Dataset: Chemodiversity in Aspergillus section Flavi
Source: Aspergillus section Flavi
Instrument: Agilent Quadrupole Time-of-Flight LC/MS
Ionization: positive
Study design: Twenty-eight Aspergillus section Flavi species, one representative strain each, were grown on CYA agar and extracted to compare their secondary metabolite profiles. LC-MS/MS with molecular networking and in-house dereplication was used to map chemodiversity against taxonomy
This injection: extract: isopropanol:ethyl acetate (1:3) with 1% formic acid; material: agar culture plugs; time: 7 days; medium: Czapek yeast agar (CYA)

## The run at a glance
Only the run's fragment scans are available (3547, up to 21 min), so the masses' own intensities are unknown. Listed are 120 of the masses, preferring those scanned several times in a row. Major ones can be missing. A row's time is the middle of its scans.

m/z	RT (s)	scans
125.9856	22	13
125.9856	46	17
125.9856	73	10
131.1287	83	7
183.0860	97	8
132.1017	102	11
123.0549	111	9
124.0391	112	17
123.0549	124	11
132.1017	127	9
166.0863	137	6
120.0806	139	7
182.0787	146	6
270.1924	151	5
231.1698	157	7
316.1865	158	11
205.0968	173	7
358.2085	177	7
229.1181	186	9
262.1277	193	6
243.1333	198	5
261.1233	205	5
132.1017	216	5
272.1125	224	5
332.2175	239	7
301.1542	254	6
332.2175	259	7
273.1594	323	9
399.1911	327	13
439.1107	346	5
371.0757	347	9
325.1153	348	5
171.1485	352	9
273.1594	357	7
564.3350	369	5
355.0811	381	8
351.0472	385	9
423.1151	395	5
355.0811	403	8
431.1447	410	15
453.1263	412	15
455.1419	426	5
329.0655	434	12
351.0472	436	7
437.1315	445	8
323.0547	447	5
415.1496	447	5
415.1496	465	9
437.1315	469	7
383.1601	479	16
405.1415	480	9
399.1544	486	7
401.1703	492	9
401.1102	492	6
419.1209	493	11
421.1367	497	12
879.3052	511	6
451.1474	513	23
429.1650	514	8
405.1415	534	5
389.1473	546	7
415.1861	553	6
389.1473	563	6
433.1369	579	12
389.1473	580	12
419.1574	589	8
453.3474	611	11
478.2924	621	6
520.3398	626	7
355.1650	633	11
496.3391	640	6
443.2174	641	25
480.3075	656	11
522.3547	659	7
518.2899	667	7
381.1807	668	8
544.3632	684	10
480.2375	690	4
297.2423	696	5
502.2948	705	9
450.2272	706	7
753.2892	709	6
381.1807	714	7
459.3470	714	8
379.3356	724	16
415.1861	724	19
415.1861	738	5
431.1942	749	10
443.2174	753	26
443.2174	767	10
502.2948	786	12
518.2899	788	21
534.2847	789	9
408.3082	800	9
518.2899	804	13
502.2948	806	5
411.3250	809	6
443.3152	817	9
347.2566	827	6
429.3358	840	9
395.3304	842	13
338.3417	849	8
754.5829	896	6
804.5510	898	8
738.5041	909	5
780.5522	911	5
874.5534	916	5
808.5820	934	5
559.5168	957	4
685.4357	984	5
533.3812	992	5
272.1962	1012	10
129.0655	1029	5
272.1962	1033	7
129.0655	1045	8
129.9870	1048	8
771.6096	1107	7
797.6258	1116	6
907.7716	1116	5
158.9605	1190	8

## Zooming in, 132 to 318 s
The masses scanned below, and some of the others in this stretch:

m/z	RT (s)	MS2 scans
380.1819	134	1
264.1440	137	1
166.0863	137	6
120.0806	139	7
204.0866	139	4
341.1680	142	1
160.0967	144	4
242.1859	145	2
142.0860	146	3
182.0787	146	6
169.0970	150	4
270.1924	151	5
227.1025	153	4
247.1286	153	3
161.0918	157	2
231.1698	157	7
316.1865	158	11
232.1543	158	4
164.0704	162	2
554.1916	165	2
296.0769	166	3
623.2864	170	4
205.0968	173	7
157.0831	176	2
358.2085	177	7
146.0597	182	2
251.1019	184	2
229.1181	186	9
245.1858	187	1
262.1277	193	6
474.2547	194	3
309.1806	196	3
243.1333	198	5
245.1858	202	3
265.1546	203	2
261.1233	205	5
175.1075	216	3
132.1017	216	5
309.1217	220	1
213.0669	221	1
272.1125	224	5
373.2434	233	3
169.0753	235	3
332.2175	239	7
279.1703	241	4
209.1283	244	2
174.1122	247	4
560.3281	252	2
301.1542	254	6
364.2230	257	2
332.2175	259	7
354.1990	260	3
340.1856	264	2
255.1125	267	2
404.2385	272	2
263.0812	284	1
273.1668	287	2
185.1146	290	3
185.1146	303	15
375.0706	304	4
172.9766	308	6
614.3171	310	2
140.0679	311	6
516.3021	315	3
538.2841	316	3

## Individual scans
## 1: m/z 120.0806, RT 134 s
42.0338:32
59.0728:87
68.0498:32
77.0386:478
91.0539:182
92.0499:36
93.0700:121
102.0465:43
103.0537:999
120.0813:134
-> Composition C8H10N+; not identified further.
Peak assignments:
- 77.0386 C6H5+ loss of C2H5N
- 91.0539 C7H7+ loss of CH3N
- 93.0700 C7H9+ loss of HCN
- 103.0537 C8H7+ loss of NH3
- 120.0813 C8H10N+ (precursor)

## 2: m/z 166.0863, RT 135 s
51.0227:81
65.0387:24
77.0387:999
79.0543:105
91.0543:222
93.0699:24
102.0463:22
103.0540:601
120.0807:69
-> Phenylalanine, C9H11NO2, [M+H]+, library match (level 2). SMILES NC(Cc1ccccc1)C(=O)O.
Peak assignments:
- 51.0227 C4H3+
- 65.0387 C5H5+
- 77.0387 C6H5+ phenyl
- 79.0543 C6H7+ (*c1ccccc1)
- 91.0543 C7H7+ benzyl/tropylium
- 93.0699 C7H9+ (*Cc1ccccc1)
- 103.0540 C8H7+ loss of CH5NO2
- 120.0807 C8H10N+ phenylalanine immonium

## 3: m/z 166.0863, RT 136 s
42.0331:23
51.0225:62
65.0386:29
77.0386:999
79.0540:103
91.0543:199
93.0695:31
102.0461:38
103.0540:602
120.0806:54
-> Putatively Phenylalanine (C9H11NO2, [M+H]+): NC(Cc1ccccc1)C(=O)O.
Peak assignments:
- 42.0331 C2H4N+
- 51.0225 C4H3+
- 65.0386 C5H5+
- 77.0386 C6H5+ phenyl
- 79.0540 C6H7+ (*c1ccccc1)
- 91.0543 C7H7+ benzyl/tropylium
- 93.0695 C7H9+ (*Cc1ccccc1)
- 103.0540 C8H7+ loss of CH5NO2
- 120.0806 C8H10N+ phenylalanine immonium

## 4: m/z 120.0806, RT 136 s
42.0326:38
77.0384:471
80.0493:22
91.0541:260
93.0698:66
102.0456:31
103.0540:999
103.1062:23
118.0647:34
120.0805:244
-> Composition C8H10N+; not identified further.
Peak assignments:
- 77.0384 C6H5+ loss of C2H5N
- 91.0541 C7H7+ loss of CH3N
- 93.0698 C7H9+ loss of HCN
- 103.0540 C8H7+ loss of NH3
- 120.0805 C8H10N+ (precursor)

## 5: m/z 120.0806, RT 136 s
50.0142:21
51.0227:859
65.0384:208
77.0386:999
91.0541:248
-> Composition C8H10N+; not identified further.
Peak assignments:
- 51.0227 C4H3+ loss of C4H7N
- 65.0384 C5H5+ loss of C3H5N
- 77.0386 C6H5+ loss of C2H5N
- 91.0541 C7H7+ loss of CH3N

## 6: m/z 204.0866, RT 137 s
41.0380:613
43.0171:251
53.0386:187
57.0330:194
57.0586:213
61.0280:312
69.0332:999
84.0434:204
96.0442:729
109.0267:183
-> Composition C8H14NO5+; not identified further. May be an in-source fragment.
Peak assignments:
- 41.0380 C3H5+
- 43.0171 C2H3O+
- 53.0386 C4H5+
- 57.0330 C3H5O+
- 61.0280 C2H5O2+
- 69.0332 C4H5O+
- 84.0434 C4H6NO+
- 96.0442 C5H6NO+

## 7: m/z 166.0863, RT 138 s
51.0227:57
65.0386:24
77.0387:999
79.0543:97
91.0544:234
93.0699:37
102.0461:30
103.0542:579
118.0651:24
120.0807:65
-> [M+H]+, C9H11NO2, NC(Cc1ccccc1)C(=O)O, Phenylalanine [level 2].
Peak assignments:
- 51.0227 C4H3+
- 65.0386 C5H5+
- 77.0387 C6H5+ phenyl
- 79.0543 C6H7+ (*c1ccccc1)
- 91.0544 C7H7+ benzyl/tropylium
- 93.0699 C7H9+ (*Cc1ccccc1)
- 103.0542 C8H7+ loss of CH5NO2
- 118.0651 C8H8N+ loss of CH4O2
- 120.0807 C8H10N+ phenylalanine immonium

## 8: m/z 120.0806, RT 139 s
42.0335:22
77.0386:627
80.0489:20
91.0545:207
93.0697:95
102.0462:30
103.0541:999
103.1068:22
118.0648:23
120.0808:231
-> Composition C8H10N+; not identified further.
Peak assignments:
- 77.0386 C6H5+ loss of C2H5N
- 91.0545 C7H7+ loss of CH3N
- 93.0697 C7H9+ loss of HCN
- 103.0541 C8H7+ loss of NH3
- 120.0808 C8H10N+ (precursor)

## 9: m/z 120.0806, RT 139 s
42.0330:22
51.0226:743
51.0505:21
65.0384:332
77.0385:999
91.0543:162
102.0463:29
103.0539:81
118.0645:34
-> Composition C8H10N+; not identified further. Class: Benzene and substituted derivatives.
Peak assignments:
- 51.0226 C4H3+ loss of C4H7N
- 65.0384 C5H5+ loss of C3H5N
- 77.0385 C6H5+ loss of C2H5N
- 91.0543 C7H7+ loss of CH3N
- 103.0539 C8H7+ loss of NH3

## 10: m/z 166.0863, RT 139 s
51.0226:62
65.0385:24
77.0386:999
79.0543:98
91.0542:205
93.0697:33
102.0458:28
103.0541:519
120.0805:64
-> Phenylalanine, C9H11NO2, [M+H]+, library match (level 2). SMILES NC(Cc1ccccc1)C(=O)O. Compound class: Organic acids and derivatives > Carboxylic acids and derivatives.
Peak assignments:
- 51.0226 C4H3+
- 65.0385 C5H5+
- 77.0386 C6H5+ phenyl
- 79.0543 C6H7+ (*c1ccccc1)
- 91.0542 C7H7+ benzyl/tropylium
- 93.0697 C7H9+ (*Cc1ccccc1)
- 103.0541 C8H7+ loss of CH5NO2
- 120.0805 C8H10N+ phenylalanine immonium

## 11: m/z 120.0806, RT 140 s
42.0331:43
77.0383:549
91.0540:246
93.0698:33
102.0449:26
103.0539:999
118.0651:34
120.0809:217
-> Composition C8H10N+; not identified further.
Peak assignments:
- 42.0331 C2H4N+ loss of C6H6
- 77.0383 C6H5+ loss of C2H5N
- 91.0540 C7H7+ loss of CH3N
- 103.0539 C8H7+ loss of NH3
- 120.0809 C8H10N+ (precursor)

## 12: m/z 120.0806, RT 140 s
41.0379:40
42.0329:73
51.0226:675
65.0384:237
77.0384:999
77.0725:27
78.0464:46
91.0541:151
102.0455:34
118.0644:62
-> Composition C8H10N+; not identified further.
Peak assignments:
- 42.0329 C2H4N+ loss of C6H6
- 51.0226 C4H3+ loss of C4H7N
- 65.0384 C5H5+ loss of C3H5N
- 77.0384 C6H5+ loss of C2H5N
- 91.0541 C7H7+ loss of CH3N

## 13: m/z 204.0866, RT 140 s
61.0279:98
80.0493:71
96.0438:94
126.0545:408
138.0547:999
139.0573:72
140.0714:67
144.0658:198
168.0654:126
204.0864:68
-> Composition C8H14NO5+; not identified further. May be an in-source fragment.
Peak assignments:
- 61.0279 C2H5O2+
- 80.0493 C5H6N+
- 96.0438 C5H6NO+
- 126.0545 C6H8NO2+ loss of C2H6O3
- 138.0547 C7H8NO2+
- 144.0658 C6H10NO3+ loss of C2H4O2
- 168.0654 C8H10NO3+ loss of 2 H2O
- 204.0864 C8H14NO5+ (precursor)

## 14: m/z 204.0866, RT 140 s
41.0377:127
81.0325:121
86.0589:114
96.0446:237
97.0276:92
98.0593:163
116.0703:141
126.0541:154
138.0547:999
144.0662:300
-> Composition C8H14NO5+; not identified further. Class: Organooxygen compounds. May be an in-source fragment.
Peak assignments:
- 41.0377 C3H5+
- 81.0325 C5H5O+
- 96.0446 C5H6NO+
- 97.0276 C5H5O2+
- 98.0593 C5H8NO+
- 116.0703 C5H10NO2+ loss of C3H4O3
- 126.0541 C6H8NO2+ loss of C2H6O3
- 138.0547 C7H8NO2+
- 144.0662 C6H10NO3+ loss of C2H4O2

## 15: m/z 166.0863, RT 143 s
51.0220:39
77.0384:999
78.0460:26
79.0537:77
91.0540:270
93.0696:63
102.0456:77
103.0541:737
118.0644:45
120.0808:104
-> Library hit: Phenylalanine; C9H11NO2; [M+H]+; NC(Cc1ccccc1)C(=O)O. Class: Carboxylic acids and derivatives.
Peak assignments:
- 51.0220 C4H3+
- 77.0384 C6H5+ phenyl
- 79.0537 C6H7+ (*c1ccccc1)
- 91.0540 C7H7+ benzyl/tropylium
- 93.0696 C7H9+ (*Cc1ccccc1)
- 103.0541 C8H7+ loss of CH5NO2
- 118.0644 C8H8N+ loss of CH4O2
- 120.0808 C8H10N+ phenylalanine immonium

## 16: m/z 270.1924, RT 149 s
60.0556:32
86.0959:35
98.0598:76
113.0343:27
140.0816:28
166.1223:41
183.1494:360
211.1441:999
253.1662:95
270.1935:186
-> C12H24N5O2+; most likely C12H23N5O2 as [M+H]+. No structure assigned. Class: Carboxylic acids and derivatives.
Peak assignments:
- 98.0598 C5H8NO+
- 166.1223 C10H16NO+
- 183.1494 C10H19N2O+ loss of C2H5N3O
- 211.1441 C11H19N2O2+ loss of CH5N3
- 253.1662 C12H21N4O2+ loss of NH3
- 270.1935 C12H24N5O2+ (precursor)
Possible structures for C12H23N5O2 [M+H]+ (probability):
- cyclo(L-Leu-Arg), CC(C)CC1NC(=O)C(CCCNC(=N)N)NC1=O 0.44
- CCC(C)C1NC(=O)C(CCCNC(=N)N)NC1=O (in silico) 0.07
- not listed 0.49

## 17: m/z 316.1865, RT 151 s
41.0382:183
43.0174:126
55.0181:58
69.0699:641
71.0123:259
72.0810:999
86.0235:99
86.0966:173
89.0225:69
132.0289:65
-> Level 3: related to the [M+H]+ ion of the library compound, CC(C)CCNC(=O)C(CC(C)C)NC(=O)C1OC1C(=O)O, with +N -CH (+0.9952 Da). Formula C14H25N3O5, [M+H]+. The formula is firmer than the structure.
Peak assignments:
- 41.0382 C3H5+
- 43.0174 C2H3O+
- 55.0181 C3H3O+
- 69.0699 C5H9+
- 71.0123 C3H3O2+
- 72.0810 C4H10N+
- 86.0235 C3H4NO2+
- 86.0966 C5H12N+
- 89.0225 C3H5O3+
- 132.0289 C4H6NO4+

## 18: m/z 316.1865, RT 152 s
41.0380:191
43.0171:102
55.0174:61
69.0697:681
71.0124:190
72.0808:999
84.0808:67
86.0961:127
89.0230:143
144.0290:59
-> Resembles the [M+H]+ spectrum of a known compound (CC(C)CCNC(=O)C(CC(C)C)NC(=O)C1OC1C(=O)O, m/z 315.1914); the precursor differs by +N -CH. Formula C14H25N3O5, [M+H]+. The formula is firmer than the structure.
Peak assignments:
- 41.0380 C3H5+
- 43.0171 C2H3O+
- 55.0174 C3H3O+
- 69.0697 C5H9+
- 71.0124 C3H3O2+
- 72.0808 C4H10N+
- 84.0808 C5H10N+
- 86.0961 C5H12N+
- 89.0230 C3H5O3+
- 144.0290 C5H6NO4+

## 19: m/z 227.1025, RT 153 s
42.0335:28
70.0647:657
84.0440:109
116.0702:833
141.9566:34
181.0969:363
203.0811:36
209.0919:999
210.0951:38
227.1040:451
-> [M+H]+ of PyroGlu-Pro (C10H14N2O4); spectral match. O=C1CCC(C(=O)N2CCCC2C(=O)O)N1.
Peak assignments:
- 70.0647 C4H8N+ pyrrolinium (proline/pyrrolidine immonium)
- 84.0440 C4H6NO+ (*C1CCC(=O)N1)
- 116.0702 C5H10NO2+
- 181.0969 C9H13N2O2+ loss of CH2O2
- 209.0919 C10H13N2O3+ loss of H2O
- 227.1040 C10H15N2O4+ (precursor)

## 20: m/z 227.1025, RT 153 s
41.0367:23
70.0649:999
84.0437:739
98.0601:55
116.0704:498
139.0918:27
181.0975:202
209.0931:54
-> C10H14N2O4, seen as [M+H]+. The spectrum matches PyroGlu-Pro, O=C1CCC(C(=O)N2CCCC2C(=O)O)N1 (MSI level 2). (Organic acids and derivatives / Carboxylic acids and derivatives).
Peak assignments:
- 70.0649 C4H8N+ pyrrolinium (proline/pyrrolidine immonium)
- 84.0437 C4H6NO+ (*C1CCC(=O)N1)
- 98.0601 C5H8NO+
- 116.0704 C5H10NO2+
- 181.0975 C9H13N2O2+ loss of CH2O2

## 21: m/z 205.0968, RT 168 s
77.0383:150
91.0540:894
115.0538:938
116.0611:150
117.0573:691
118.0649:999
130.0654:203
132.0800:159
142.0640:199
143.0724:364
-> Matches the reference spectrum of Tryptophan. Formula C11H12N2O2, ion [M+H]+, structure NC(Cc1c[nH]c2ccccc12)C(=O)O.
Peak assignments:
- 77.0383 C6H5+ phenyl
- 91.0540 C7H7+
- 115.0538 C9H7+ loss of C2H6N2O2
- 116.0611 C9H8+•
- 117.0573 C8H7N+•
- 118.0649 C8H8N+ (*c1c[nH]c2ccccc12)
- 130.0654 C9H8N+ indolylmethyl (quinolinium)
- 132.0800 C9H10N+ (*Cc1c[nH]c2ccccc12)
- 142.0640 C10H8N+ loss of CH5NO2
- 143.0724 C10H9N+•

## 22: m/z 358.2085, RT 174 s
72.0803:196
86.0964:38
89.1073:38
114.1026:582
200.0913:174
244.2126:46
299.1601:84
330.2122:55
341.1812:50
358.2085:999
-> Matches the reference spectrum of 3-[[(2S)-1-(4-carbamimidamidobutylamino)-4-methyl-1-oxopentan-2-yl]carbamoyl]oxirane-2-carboxylic acid. Formula C15H27N5O5, ion [M+H]+, structure CC(C)CC(NC(=O)C1OC1C(=O)O)C(=O)NCCCCN=C(N)N. No standard was run, so an isomer is possible. Class: Organoheterocyclic compounds / Epoxides.
Peak assignments:
- 72.0803 C4H10N+
- 86.0964 C5H12N+
- 114.1026 C5H12N3+
- 200.0913 C9H14NO4+
- 244.2126 C11H26N5O+
- 299.1601 C14H23N2O5+ loss of CH5N3
- 330.2122 C14H28N5O4+ loss of CO
- 341.1812 C15H25N4O5+ loss of NH3
- 358.2085 C15H28N5O5+ (precursor)

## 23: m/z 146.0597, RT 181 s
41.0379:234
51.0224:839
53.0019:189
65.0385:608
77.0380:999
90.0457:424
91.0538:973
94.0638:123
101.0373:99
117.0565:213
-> Composition C9H8NO+; not identified further. Class: Quinolines and derivatives.
Peak assignments:
- 41.0379 C3H5+
- 51.0224 C4H3+ loss of C5H5NO
- 53.0019 C3HO+ loss of C6H7N
- 65.0385 C5H5+ loss of C4H3NO
- 77.0380 C6H5+ loss of C3H3NO
- 90.0457 C7H6+•
- 91.0538 C7H7+ loss of C2HNO
- 117.0565 C8H7N+•

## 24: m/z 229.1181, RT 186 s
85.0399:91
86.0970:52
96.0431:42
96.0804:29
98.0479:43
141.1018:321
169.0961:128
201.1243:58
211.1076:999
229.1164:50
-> C10H17N2O4+; most likely C10H16N2O4 as [M+H]+. No structure assigned. Class: Carboxylic acids and derivatives.
Peak assignments:
- 85.0399 C3H5N2O+
- 86.0970 C5H12N+
- 141.1018 C7H13N2O+ loss of C3H4O3
- 169.0961 C8H13N2O2+ loss of C2H4O2
- 211.1076 C10H15N2O3+ loss of H2O
- 229.1164 C10H17N2O4+ (precursor)
Possible structures for C10H16N2O4 [M+H]+ (probability):
- CC(C)CC1NC(=O)C(CC(=O)O)NC1=O 0.21
- 2-(5-butan-2-yl-3,6-dioxopiperazin-2-yl)acetic acid, CCC(C)C1NC(=O)C(CC(=O)O)NC1=O (in silico) 0.04
- not listed 0.75

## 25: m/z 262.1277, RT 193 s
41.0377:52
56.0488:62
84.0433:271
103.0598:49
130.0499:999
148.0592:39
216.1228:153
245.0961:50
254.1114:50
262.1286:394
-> C11H20NO6+; most likely C11H19NO6 as [M+H]+. No structure assigned. Class: Carboxylic acids and derivatives. This scan alone may not settle the call.
Peak assignments:
- 41.0377 C3H5+
- 56.0488 C3H6N+
- 84.0433 C4H6NO+
- 130.0499 C5H8NO3+
- 216.1228 C10H18NO4+ loss of CH2O2
- 262.1286 C11H20NO6+ (precursor)
Possible structures for C11H19NO6 [M+H]+ (probability):
- CC(C)CC(O)C(=O)NC(CCC(=O)O)C(=O)O 0.12
- O=C(O)CCC(NC(=O)CCCCCO)C(=O)O (in silico) 0.08
- not listed 0.80

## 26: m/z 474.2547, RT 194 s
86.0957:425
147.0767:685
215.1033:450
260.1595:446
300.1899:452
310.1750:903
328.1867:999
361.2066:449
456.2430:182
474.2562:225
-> Ion formula probably C20H36N5O8+.
Peak assignments:
- 86.0957 C5H12N+
- 147.0767 C5H11N2O3+
- 215.1033 C9H15N2O4+
- 260.1595 C11H22N3O4+
- 310.1750 C15H24N3O4+
- 328.1867 C15H26N3O5+
- 361.2066 C15H29N4O6+
- 456.2430 C20H34N5O7+ loss of H2O
- 474.2562 C20H36N5O8+ (precursor)

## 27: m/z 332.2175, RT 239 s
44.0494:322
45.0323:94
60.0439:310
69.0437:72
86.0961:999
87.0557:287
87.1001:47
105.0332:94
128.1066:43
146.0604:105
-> C15H30N3O5+; most likely C15H29N3O5 as [M+H]+. No structure assigned.
Peak assignments:
- 44.0494 C2H6N+
- 60.0439 C2H6NO+
- 69.0437 C3H5N2+
- 86.0961 C5H12N+
- 87.0557 C3H7N2O+
- 105.0332 C7H5O+
- 128.1066 C7H14NO+
- 146.0604 C9H8NO+

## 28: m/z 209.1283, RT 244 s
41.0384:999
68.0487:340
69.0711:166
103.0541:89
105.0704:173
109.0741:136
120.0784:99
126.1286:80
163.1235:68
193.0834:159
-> Composition C11H17N2O2+; not identified further.
Peak assignments:
- 41.0384 C3H5+
- 68.0487 C4H6N+
- 103.0541 C8H7+
- 105.0704 C8H9+
- 163.1235 C10H15N2+ loss of CH2O2

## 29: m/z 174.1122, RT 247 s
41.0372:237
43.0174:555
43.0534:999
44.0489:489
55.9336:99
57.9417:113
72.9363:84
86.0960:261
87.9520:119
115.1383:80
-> [M+H]+ of N-acetyl-l-leucine (C8H15NO3); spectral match. CC(=O)NC(CC(C)C)C(=O)O Isomers are not excluded.
Peak assignments:
- 43.0174 C2H3O+
- 43.0534 C3H7+
- 44.0489 C2H6N+
- 86.0960 C5H12N+ loss of C3H4O3

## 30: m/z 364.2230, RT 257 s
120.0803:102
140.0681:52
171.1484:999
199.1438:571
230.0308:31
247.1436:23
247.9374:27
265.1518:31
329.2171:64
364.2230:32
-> Tentatively Val-Val-Phe, CC(C)C(N)C(=O)NC(C(=O)NC(Cc1ccccc1)C(=O)O)C(C)C or a related isomer (C19H29N3O4, [M+H]+). Class: Polypeptides.
Peak assignments:
- 120.0803 C8H10N+
- 171.1484 C9H19N2O+
- 199.1438 C10H19N2O2+
- 364.2230 C19H30N3O4+ (precursor)
Possible structures for C19H29N3O4 [M+H]+ (probability):
- Val-Val-Phe, CC(C)C(N)C(=O)NC(C(=O)NC(Cc1ccccc1)C(=O)O)C(C)C 0.43
- not listed 0.57

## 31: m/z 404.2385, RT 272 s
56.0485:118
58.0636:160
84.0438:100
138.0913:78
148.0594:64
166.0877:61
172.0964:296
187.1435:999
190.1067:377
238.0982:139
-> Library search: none. Formula candidates: C18H34N3O7+ 0.11. Low-mass fragments fit 138.0913 C8H12NO+, 84.0438 C4H6NO+.

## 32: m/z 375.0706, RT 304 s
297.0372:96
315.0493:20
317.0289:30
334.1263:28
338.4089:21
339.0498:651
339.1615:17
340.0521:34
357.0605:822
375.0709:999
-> C18H15O9+; most likely C18H14O9 as [M+H]+. No structure assigned.
Peak assignments:
- 339.0498 C18H11O7+ loss of 2 H2O
- 357.0605 C18H13O8+ loss of H2O
- 375.0709 C18H15O9+ (precursor)

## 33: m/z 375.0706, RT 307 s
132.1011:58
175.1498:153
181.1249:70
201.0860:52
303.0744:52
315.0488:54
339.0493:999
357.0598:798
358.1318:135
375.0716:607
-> C18H15O9+; most likely C18H14O9 as [M+H]+. No structure assigned. This scan alone may not settle the call.
Peak assignments:
- 315.0488 C16H11O7+ loss of C2H4O2
- 339.0493 C18H11O7+ loss of 2 H2O
- 357.0598 C18H13O8+ loss of H2O
- 375.0716 C18H15O9+ (precursor)

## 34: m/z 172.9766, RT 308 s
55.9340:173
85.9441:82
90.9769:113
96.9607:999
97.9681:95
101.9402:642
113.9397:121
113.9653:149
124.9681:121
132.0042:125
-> Likely inorganic or metal-containing ion.

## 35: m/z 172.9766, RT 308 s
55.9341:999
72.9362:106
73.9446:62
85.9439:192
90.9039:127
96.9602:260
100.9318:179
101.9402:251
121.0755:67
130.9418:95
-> Likely inorganic or metal-containing ion.

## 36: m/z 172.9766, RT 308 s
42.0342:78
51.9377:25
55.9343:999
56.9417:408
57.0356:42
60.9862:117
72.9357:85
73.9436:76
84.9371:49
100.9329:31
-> Likely inorganic or metal-containing ion.

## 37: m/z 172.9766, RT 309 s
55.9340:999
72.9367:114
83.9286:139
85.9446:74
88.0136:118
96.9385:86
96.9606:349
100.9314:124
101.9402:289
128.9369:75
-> Likely inorganic or metal-containing ion.

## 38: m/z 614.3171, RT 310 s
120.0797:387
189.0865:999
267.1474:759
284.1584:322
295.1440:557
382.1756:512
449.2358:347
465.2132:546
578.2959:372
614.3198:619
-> Ion formula probably C31H44N5O8+. Class: Carboxylic acids and derivatives.
Peak assignments:
- 120.0797 C8H10N+
- 189.0865 C7H13N2O4+
- 295.1440 C18H19N2O2+
- 382.1756 C21H24N3O4+
- 465.2132 C25H29N4O5+
- 578.2959 C31H40N5O6+ loss of 2 H2O
- 614.3198 C31H44N5O8+ (precursor)

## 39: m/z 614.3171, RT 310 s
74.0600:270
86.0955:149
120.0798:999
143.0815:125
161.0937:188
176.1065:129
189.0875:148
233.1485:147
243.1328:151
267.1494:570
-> Ion formula probably C31H44N5O8+.
Peak assignments:
- 74.0600 C3H8NO+
- 86.0955 C5H12N+
- 120.0798 C8H10N+
- 143.0815 C6H11N2O2+
- 161.0937 C9H11N3+•
- 176.1065 C11H14NO+
- 189.0875 C7H13N2O4+
- 233.1485 C10H21N2O4+
- 243.1328 C11H19N2O4+
- 267.1494 C17H19N2O+
Possible structures for C31H43N5O8 [M+H]+ (probability):
- CCC(C)C(NC(=O)C(NC(=O)C(CO)NC(=O)C(Cc1ccccc1)NC(=O)C(N)Cc1ccccc1)C(C)O)C(=O)O (in silico) 0.11
- not listed 0.89

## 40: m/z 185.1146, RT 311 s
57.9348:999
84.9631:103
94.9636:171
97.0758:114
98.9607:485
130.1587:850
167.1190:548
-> Likely inorganic or metal-containing ion. This scan alone may not settle the call.

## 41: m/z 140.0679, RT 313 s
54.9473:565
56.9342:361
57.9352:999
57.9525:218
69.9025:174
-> Ion formula probably C5H11NNaO2+. This scan alone may not settle the call. Some main peaks are unassigned, so the spectrum may be mixed.

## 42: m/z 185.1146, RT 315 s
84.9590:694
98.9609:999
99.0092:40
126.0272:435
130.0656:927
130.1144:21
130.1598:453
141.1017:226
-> Likely inorganic or metal-containing ion. This scan alone may not settle the call.

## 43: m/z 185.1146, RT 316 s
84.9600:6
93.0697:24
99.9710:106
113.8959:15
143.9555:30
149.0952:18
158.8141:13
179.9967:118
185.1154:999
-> Likely inorganic or metal-containing ion. This scan alone may not settle the call.

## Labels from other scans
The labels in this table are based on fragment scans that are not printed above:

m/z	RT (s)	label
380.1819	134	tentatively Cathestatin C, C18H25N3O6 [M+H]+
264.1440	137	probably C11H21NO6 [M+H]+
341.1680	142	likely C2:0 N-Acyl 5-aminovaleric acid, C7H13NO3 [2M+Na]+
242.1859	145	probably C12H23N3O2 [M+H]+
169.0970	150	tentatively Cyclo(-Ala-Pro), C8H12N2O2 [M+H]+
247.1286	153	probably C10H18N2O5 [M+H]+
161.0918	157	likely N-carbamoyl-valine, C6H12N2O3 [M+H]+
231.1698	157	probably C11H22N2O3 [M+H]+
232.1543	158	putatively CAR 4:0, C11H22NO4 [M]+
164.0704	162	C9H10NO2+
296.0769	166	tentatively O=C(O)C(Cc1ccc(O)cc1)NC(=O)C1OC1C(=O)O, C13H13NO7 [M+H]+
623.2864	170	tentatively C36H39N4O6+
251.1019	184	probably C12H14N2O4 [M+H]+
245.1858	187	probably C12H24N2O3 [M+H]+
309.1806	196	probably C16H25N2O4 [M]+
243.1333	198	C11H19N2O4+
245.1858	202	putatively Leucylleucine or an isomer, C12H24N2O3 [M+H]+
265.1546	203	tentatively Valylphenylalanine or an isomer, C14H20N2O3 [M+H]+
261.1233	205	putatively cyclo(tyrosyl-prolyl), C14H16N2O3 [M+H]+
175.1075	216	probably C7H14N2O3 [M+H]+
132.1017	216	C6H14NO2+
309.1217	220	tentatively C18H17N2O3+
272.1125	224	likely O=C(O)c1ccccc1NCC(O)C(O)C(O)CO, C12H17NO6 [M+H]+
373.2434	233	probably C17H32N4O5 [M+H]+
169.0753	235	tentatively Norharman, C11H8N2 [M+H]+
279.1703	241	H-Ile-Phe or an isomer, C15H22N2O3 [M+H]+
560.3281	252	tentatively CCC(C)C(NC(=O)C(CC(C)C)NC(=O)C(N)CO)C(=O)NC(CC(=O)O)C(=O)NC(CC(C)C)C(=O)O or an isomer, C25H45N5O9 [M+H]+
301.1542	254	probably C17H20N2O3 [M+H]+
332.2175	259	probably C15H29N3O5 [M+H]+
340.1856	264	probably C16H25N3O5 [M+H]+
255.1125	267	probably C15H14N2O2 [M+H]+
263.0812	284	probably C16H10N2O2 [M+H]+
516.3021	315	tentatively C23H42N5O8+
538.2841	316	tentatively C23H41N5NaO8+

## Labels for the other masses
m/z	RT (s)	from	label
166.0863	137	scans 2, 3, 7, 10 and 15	putatively Phenylalanine, C9H11NO2 [M+H]+
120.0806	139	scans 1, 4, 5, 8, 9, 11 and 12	C8H10N+
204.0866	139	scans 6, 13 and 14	C8H14NO5+
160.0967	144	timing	probably [M+H]+ of the molecule that gives 341.1680 (likely C2:0 N-Acyl 5-aminovaleric acid)
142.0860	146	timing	probably [M+H-H2O]+ of the molecule that gives 341.1680 (likely C2:0 N-Acyl 5-aminovaleric acid)
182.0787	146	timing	probably [M+Na]+ of the molecule that gives 341.1680 (likely C2:0 N-Acyl 5-aminovaleric acid)
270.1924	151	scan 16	probably C12H23N5O2 [M+H]+
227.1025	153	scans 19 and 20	putatively PyroGlu-Pro, C10H14N2O4 [M+H]+
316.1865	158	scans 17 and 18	probably C14H25N3O5 [M+H]+
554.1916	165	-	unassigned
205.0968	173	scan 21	putatively Tryptophan, C11H12N2O2 [M+H]+
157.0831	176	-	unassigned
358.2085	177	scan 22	putatively 3-[[(2S)-1-(4-carbamimidamidobutylamino)-4-methyl-1-oxopentan-2-yl]carbamoyl]oxirane-2-carboxylic acid or an isomer, C15H27N5O5 [M+H]+, usually a lab contaminant
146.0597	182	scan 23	C9H8NO+
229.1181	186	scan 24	probably C10H16N2O4 [M+H]+
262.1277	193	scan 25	probably C11H19NO6 [M+H]+
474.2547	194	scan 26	tentatively C20H36N5O8+
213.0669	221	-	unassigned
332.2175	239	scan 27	probably C15H29N3O5 [M+H]+
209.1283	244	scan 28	C11H17N2O2+
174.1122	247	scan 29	putatively N-acetyl-l-leucine or an isomer, C8H15NO3 [M+H]+
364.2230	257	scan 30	tentatively Val-Val-Phe or an isomer, C19H29N3O4 [M+H]+
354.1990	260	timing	probably [M+Na]+ of the molecule that gives 332.2175 (C15H29N3O5)
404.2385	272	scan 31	unassigned
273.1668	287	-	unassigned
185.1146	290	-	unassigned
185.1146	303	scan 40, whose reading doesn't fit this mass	unassigned
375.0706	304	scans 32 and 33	probably C18H14O9 [M+H]+
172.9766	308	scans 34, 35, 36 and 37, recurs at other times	probably an inorganic or metal-containing ion (perhaps background, or a peak's tail)
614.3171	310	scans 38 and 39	tentatively C31H44N5O8+
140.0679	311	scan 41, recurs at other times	tentatively C5H11NNaO2+ (the spectrum may be mixed) (perhaps background, or a peak's tail)

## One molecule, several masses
- At 142 s, 4 masses probably come from one molecule, likely C2:0 N-Acyl 5-aminovaleric acid (C7H13NO3): 341.1680 [2M+Na]+, 160.0967 [M+H]+, 182.0787 [M+Na]+ and 142.0860 [M+H-H2O]+.
- At 259 s, 2 masses probably come from one molecule, C15H29N3O5: 332.2175 [M+H]+ and 354.1990 [M+Na]+.